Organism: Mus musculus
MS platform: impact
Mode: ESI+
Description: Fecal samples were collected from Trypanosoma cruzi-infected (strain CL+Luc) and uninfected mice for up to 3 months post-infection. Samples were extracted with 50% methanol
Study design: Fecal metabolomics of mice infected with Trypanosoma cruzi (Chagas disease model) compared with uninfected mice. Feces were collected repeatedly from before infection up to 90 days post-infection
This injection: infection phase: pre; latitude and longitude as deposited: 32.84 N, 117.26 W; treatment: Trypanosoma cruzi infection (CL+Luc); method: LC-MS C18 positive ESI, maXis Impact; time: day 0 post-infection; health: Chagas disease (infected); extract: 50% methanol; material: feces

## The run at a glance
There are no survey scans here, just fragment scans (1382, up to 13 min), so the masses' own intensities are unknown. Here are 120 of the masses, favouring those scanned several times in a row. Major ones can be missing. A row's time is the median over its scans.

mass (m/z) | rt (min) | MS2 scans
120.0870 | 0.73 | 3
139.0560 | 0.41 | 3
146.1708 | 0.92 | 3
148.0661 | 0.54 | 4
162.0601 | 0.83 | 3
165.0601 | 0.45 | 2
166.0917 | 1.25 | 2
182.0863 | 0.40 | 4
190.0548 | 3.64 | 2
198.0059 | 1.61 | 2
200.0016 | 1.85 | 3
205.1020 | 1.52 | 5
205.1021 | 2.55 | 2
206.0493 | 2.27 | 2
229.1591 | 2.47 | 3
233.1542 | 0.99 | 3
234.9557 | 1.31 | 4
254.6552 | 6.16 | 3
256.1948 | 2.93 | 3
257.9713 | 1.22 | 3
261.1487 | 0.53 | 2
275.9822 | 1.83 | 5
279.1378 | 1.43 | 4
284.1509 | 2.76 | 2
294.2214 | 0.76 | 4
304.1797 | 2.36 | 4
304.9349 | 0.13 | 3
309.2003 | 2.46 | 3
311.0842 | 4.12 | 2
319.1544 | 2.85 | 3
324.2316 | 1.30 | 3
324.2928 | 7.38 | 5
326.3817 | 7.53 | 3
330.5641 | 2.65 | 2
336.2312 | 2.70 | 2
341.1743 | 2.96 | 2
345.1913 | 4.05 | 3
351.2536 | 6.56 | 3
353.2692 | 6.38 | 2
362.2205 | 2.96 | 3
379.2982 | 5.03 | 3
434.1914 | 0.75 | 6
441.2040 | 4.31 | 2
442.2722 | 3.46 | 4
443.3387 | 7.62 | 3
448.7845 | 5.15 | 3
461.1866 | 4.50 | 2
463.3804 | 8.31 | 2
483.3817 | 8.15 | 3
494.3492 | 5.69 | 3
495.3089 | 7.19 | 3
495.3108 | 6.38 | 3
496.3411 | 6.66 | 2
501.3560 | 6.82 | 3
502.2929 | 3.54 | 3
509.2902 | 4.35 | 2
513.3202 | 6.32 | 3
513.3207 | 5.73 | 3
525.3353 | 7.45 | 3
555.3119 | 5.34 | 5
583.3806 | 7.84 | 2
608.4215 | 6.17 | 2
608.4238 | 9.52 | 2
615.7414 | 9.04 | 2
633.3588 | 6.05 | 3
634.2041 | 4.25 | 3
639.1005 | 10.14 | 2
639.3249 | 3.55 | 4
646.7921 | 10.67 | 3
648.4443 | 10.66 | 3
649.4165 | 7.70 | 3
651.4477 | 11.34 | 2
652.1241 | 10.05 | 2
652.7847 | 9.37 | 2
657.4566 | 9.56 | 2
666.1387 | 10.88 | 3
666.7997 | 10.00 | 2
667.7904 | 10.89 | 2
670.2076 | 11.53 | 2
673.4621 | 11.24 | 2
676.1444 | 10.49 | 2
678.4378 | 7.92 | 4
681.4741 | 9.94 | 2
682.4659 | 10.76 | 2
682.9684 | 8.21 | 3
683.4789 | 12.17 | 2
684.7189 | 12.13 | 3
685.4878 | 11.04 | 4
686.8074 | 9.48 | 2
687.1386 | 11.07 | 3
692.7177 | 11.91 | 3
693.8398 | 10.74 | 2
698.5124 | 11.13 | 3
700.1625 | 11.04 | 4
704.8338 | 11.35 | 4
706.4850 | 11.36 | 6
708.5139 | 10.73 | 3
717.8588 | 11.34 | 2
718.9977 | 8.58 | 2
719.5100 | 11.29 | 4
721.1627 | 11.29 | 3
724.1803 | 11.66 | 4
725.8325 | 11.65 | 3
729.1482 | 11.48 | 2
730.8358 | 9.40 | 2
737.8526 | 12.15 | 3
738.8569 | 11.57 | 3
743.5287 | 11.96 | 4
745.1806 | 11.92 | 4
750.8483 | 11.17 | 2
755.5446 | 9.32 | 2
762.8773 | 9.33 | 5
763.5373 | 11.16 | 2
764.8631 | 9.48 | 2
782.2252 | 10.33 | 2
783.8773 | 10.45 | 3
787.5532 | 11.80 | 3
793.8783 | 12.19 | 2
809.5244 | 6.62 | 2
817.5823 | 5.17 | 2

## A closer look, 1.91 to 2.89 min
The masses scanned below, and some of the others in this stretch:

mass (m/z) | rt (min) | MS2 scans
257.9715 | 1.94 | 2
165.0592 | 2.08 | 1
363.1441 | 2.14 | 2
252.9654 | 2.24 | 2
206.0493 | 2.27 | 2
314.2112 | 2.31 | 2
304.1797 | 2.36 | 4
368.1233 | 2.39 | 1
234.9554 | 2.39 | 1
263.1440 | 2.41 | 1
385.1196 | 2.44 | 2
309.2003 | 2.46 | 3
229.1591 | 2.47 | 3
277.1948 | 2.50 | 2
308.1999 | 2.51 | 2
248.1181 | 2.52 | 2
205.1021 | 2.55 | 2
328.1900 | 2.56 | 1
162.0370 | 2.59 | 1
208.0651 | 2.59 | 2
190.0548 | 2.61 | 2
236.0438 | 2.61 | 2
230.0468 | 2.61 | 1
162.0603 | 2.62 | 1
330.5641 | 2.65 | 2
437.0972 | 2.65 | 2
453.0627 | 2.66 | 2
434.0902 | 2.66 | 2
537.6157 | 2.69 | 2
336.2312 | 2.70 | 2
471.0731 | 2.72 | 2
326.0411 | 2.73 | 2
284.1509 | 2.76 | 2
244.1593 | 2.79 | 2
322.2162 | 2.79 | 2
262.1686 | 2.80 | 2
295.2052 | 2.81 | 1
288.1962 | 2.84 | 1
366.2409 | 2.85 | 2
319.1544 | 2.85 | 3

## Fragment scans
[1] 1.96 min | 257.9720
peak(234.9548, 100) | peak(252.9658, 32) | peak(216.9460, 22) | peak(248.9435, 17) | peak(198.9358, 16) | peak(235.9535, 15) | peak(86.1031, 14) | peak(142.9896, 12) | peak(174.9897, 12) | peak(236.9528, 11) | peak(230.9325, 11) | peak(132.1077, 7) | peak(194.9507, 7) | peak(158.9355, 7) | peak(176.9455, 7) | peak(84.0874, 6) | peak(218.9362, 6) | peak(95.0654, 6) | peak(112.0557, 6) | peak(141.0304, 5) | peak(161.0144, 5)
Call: Reads as inorganic or metal-containing ion. Confidence 0.80.

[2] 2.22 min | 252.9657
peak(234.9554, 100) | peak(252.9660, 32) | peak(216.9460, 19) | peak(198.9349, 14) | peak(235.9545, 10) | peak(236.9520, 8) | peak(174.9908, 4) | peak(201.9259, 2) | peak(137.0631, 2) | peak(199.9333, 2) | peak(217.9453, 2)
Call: Reads as inorganic or metal-containing ion. Confidence 0.80.

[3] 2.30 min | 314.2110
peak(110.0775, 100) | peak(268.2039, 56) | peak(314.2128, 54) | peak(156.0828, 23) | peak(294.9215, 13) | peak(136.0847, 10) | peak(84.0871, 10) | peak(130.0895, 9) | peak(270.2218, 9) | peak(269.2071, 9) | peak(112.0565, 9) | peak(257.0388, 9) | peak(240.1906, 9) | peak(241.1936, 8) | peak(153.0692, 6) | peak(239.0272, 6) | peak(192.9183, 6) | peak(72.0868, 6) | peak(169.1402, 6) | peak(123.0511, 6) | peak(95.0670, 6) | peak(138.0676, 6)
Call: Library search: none. No formula scored well. Losses from the precursor: CH2O2 to 268.2039. By mass alone: 156.0828 C11H10N+.

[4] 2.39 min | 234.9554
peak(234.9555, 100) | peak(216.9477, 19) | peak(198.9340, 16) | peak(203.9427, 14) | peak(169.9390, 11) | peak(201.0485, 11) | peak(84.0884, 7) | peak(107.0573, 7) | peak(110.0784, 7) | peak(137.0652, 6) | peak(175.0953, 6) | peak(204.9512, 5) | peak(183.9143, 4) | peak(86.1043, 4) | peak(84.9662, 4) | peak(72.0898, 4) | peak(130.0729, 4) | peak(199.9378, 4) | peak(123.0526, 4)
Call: Reads as inorganic or metal-containing ion. A better scan would help confirm this. Confidence 0.76.

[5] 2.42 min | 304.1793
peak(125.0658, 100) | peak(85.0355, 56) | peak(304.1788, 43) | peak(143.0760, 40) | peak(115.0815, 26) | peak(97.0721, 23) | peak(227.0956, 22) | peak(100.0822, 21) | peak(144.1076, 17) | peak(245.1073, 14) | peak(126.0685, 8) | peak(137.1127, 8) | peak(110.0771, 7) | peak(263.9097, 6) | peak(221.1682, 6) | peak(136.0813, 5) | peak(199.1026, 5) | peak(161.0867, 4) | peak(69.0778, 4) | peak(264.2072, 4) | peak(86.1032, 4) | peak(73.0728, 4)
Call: Ion formula C14H26NO6+; adduct and structure open. Much of the strong signal is not assigned to this ion.

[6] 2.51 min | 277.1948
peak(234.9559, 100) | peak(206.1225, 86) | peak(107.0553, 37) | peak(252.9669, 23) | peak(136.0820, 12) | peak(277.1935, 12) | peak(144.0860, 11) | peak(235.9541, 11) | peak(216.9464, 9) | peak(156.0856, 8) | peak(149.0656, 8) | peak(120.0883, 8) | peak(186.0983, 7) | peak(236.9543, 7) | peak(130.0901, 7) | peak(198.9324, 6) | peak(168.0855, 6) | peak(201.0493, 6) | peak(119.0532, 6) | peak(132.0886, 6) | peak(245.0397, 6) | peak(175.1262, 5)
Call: Best ion formula, uncertain: C16H25N2O2+. A better scan would help confirm this. Much of the strong signal is not assigned to this ion.

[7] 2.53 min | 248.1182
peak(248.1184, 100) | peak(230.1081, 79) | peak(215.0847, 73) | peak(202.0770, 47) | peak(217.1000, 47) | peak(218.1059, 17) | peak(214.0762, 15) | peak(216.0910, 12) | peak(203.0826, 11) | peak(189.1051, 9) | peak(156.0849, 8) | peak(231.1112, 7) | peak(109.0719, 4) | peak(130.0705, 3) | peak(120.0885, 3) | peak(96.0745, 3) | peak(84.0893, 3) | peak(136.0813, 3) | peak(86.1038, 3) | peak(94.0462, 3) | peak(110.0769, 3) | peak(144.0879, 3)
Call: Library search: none. No formula scored well. Losses from the precursor: H2O to 230.1081, C2H6O to 202.0770.

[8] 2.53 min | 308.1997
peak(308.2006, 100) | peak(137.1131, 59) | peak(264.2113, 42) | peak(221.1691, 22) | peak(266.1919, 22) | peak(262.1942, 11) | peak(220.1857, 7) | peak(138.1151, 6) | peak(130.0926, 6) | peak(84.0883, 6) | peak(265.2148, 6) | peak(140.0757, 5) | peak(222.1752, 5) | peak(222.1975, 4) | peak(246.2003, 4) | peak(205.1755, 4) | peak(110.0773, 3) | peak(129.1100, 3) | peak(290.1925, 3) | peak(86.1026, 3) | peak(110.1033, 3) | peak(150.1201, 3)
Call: Best ion formula, uncertain: C16H26N3O3+. A better scan would help confirm this.

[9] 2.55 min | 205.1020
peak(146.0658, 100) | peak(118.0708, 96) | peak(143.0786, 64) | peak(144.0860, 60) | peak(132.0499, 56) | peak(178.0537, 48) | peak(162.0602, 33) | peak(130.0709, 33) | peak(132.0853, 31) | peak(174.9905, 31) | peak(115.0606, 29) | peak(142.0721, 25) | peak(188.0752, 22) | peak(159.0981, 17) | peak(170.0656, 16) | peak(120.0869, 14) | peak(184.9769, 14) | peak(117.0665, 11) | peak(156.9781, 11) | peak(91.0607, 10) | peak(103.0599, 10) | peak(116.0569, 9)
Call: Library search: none. No formula scored well. Losses from the precursor: NH3 to 188.0752, H2O + NH3 to 170.0656, C2H5NO2 to 130.0709.

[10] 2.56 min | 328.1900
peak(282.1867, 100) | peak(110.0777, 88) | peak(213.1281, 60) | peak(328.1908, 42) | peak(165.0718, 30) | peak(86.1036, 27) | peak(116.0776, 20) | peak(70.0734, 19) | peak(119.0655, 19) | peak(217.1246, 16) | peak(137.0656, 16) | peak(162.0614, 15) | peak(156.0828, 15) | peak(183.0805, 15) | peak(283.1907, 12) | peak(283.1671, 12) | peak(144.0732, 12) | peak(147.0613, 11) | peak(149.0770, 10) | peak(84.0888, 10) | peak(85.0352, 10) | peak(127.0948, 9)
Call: Best ion formula, uncertain: C15H26N3O5+. A better scan would help confirm this.

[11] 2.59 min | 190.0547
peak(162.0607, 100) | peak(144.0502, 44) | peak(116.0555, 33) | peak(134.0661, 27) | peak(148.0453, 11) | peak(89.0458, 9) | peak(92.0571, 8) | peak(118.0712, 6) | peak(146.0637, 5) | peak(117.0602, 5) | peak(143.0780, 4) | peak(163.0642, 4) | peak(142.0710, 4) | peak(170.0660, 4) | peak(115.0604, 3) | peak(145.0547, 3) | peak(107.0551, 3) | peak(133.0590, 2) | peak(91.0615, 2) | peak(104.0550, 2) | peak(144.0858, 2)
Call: Reads as metal adduct ion. Confidence 0.68.

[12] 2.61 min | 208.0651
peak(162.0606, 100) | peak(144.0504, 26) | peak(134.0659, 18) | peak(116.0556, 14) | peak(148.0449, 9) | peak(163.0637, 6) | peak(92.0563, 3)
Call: Likely formula C7H13NO4S ([M+H]+, ion C7H14NO4S+). Confidence 0.82. Likely class: Carboxylic acids and derivatives. A better scan would help confirm this.
Assigned peaks:
- 148.0449 = C5H10NO2S+ (loss of C2H4O2)
- 162.0606 = C6H12NO2S+ (loss of CH2O2)

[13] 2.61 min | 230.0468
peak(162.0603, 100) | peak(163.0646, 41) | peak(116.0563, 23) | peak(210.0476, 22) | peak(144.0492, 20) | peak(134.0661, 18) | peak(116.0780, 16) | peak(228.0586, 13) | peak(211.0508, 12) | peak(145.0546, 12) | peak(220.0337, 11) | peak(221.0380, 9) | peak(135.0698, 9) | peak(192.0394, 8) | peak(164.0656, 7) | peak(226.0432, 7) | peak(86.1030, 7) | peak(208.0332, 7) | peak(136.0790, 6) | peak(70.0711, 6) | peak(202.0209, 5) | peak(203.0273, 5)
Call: Comes out with scan 12, and the two masses fit one molecule, C7H13NO4S, as [M+H]+ there and [M+Na]+ here. So this ion is probably C7H13NNaO4S+.

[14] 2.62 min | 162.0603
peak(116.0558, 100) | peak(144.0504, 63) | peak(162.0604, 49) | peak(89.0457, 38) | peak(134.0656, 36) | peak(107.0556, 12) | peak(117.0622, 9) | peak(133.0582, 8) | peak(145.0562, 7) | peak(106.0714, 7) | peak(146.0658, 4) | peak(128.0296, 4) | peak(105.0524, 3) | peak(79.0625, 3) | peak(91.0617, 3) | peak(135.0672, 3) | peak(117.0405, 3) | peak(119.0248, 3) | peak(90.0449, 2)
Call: Best ion formula, uncertain: C6H12NO2S+. A better scan would help confirm this.

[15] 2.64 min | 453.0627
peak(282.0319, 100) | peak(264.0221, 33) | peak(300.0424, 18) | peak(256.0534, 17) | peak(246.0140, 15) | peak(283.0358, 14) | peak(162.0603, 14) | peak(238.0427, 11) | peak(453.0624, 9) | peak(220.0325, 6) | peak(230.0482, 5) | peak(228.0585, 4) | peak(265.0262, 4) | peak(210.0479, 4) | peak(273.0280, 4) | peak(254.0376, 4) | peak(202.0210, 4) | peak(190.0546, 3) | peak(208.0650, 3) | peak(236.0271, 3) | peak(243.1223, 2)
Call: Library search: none. Ranked ion formulas (unconfirmed): C18H17N2O10S+ 0.21.

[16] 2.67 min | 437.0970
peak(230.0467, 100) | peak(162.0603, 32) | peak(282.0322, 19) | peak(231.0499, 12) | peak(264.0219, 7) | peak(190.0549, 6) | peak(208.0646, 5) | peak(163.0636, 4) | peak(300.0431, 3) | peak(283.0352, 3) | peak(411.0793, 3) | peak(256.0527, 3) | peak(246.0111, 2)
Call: Best ion formula, uncertain: C20H18N2NaO8+. Confidence 0.87.
Assigned peaks:
- 230.0467 = C12H8NO4+

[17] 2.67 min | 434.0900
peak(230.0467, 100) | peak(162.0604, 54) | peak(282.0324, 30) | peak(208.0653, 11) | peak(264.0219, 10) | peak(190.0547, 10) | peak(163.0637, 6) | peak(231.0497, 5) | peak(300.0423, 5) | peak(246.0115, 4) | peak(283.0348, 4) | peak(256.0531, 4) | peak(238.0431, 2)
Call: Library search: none. Ranked ion formulas (unconfirmed): C15H20N3O10S+ 0.09.

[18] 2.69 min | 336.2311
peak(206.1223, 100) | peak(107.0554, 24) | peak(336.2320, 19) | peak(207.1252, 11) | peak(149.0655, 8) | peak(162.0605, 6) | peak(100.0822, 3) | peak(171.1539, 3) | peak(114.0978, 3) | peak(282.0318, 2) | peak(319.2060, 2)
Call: Best ion formula, uncertain: C18H30N3O3+. A better scan would help confirm this. Much of the strong signal is not assigned to this ion.

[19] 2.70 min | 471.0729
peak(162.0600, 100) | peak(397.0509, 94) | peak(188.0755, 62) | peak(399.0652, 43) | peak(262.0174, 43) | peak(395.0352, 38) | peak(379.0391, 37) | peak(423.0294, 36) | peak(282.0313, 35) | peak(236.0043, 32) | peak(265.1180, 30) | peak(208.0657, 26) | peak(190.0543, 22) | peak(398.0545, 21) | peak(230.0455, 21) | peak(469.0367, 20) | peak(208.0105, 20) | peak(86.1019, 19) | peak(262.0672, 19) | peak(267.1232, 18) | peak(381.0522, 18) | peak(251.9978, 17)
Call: Reads as metal adduct ion. Confidence 0.60.

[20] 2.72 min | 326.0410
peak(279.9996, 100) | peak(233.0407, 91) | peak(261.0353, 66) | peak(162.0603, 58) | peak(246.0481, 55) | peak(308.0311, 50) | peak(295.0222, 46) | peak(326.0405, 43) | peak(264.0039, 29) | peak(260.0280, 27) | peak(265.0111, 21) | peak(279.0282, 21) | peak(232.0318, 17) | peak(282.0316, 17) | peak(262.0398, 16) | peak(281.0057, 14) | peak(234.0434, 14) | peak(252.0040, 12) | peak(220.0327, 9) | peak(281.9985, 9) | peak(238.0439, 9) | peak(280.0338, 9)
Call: Ion formula C11H12N5O3S2+; adduct and structure open.

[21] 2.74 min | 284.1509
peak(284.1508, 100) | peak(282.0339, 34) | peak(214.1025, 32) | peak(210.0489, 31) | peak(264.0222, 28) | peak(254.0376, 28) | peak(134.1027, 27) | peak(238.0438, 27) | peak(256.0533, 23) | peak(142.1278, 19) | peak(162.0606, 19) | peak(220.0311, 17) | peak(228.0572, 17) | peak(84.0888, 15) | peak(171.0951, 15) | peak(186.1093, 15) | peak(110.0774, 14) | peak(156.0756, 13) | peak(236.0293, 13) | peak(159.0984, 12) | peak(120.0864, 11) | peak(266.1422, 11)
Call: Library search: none. No formula scored well. Losses from the precursor: H2O to 266.1422.

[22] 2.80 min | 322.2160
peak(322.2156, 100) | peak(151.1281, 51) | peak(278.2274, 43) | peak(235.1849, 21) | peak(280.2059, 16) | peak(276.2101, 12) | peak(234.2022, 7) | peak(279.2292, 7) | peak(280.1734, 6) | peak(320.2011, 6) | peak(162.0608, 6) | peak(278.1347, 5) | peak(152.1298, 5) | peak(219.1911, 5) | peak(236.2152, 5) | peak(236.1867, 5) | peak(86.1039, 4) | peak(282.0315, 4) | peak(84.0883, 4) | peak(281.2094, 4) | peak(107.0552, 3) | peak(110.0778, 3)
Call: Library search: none. No formula scored well. Losses from the precursor: C2H2O to 280.2059, CO2 to 278.2274, CH2O2 to 276.2101.

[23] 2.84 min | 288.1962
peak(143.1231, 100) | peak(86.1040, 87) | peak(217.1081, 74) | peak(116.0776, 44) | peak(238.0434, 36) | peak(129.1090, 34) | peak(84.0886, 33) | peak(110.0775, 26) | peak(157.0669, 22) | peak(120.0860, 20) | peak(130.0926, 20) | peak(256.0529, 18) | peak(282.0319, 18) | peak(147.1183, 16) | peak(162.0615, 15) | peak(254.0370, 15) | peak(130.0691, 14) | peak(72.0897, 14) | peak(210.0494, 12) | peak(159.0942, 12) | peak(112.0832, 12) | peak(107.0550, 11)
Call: Best ion formula, uncertain: C13H26N3O4+. A better scan would help confirm this. Much of the strong signal is not assigned to this ion.

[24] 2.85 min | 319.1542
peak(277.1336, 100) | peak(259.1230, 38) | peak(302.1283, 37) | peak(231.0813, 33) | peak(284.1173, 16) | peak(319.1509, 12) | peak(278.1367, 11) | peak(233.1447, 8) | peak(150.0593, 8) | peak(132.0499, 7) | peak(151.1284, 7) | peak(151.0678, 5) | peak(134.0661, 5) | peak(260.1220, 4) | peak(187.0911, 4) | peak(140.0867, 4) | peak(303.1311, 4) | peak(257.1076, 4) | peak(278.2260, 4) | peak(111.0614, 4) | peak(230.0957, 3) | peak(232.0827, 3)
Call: Best ion formula, uncertain: C14H19N6O3+. A better scan would help confirm this. Confidence 0.70.
Assigned peaks:
- 259.1230 = C13H15N4O2+ (loss of CH4N2O)
- 277.1336 = C13H17N4O3+ (loss of CH2N2)
- 284.1173 = C14H14N5O2+ (loss of H2O + NH3)
- 302.1283 = C14H16N5O3+ (loss of NH3)
- 319.1509 = C14H19N6O3+ (precursor)

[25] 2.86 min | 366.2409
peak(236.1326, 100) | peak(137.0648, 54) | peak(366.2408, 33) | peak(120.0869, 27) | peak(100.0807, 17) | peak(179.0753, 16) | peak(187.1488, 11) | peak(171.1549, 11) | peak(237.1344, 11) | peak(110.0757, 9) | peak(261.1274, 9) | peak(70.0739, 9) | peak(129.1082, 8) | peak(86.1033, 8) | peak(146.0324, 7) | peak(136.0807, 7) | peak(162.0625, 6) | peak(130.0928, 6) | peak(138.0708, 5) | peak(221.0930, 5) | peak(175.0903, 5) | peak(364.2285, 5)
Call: Likely formula C19H31N3O4 ([M+H]+, ion C19H32N3O4+). Confidence 0.74.
Assigned peaks:
- 187.1488 = C14H19+
- 221.0930 = C11H13N2O3+
- 366.2408 = C19H32N3O4+ (precursor)

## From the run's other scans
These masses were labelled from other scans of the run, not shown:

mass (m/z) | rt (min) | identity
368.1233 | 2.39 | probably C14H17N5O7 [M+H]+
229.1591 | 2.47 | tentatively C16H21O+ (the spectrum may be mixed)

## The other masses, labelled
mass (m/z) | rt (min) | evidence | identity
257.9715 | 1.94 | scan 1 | probably an inorganic or metal-containing ion
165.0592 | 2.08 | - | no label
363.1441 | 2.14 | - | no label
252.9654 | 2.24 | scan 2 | probably an inorganic or metal-containing ion
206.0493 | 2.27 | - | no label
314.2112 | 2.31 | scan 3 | no label
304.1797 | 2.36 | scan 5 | probably C14H26NO6+ (the spectrum may be mixed)
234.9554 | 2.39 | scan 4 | probably an inorganic or metal-containing ion
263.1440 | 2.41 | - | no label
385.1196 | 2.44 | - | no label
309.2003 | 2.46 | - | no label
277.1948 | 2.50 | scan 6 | tentatively C16H25N2O2+ (the spectrum may be mixed)
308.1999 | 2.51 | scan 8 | tentatively C16H26N3O3+
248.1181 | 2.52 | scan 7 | no label
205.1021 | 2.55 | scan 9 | no label
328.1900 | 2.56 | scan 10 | tentatively C15H26N3O5+
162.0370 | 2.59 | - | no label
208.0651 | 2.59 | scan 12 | probably C7H13NO4S [M+H]+
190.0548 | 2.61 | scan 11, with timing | probably [M+H-H2O]+ of the molecule that gives 208.0651 (C7H13NO4S)
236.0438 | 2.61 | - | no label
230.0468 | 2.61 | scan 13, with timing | probably [M+Na]+ of the molecule that gives 208.0651 (C7H13NO4S)
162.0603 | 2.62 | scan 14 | tentatively C6H12NO2S+
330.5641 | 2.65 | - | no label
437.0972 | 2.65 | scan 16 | tentatively C20H18N2NaO8+
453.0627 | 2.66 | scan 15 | no label
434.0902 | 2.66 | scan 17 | no label
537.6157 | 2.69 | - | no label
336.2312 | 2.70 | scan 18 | tentatively C18H30N3O3+ (the spectrum may be mixed)
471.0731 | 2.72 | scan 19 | probably a metal adduct ion
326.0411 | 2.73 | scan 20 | probably C11H12N5O3S2+
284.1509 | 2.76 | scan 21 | no label
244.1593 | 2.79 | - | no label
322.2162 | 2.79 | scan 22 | no label
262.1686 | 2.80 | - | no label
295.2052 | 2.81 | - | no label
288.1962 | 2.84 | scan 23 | tentatively C13H26N3O4+ (the spectrum may be mixed)
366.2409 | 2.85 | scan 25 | probably C19H31N3O4 [M+H]+
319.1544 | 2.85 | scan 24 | tentatively C14H19N6O3+

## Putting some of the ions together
- At 2.59 min, 3 masses probably come from one molecule, C7H13NO4S: 208.0651 [M+H]+, 230.0468 [M+Na]+ and 190.0548 [M+H-H2O]+.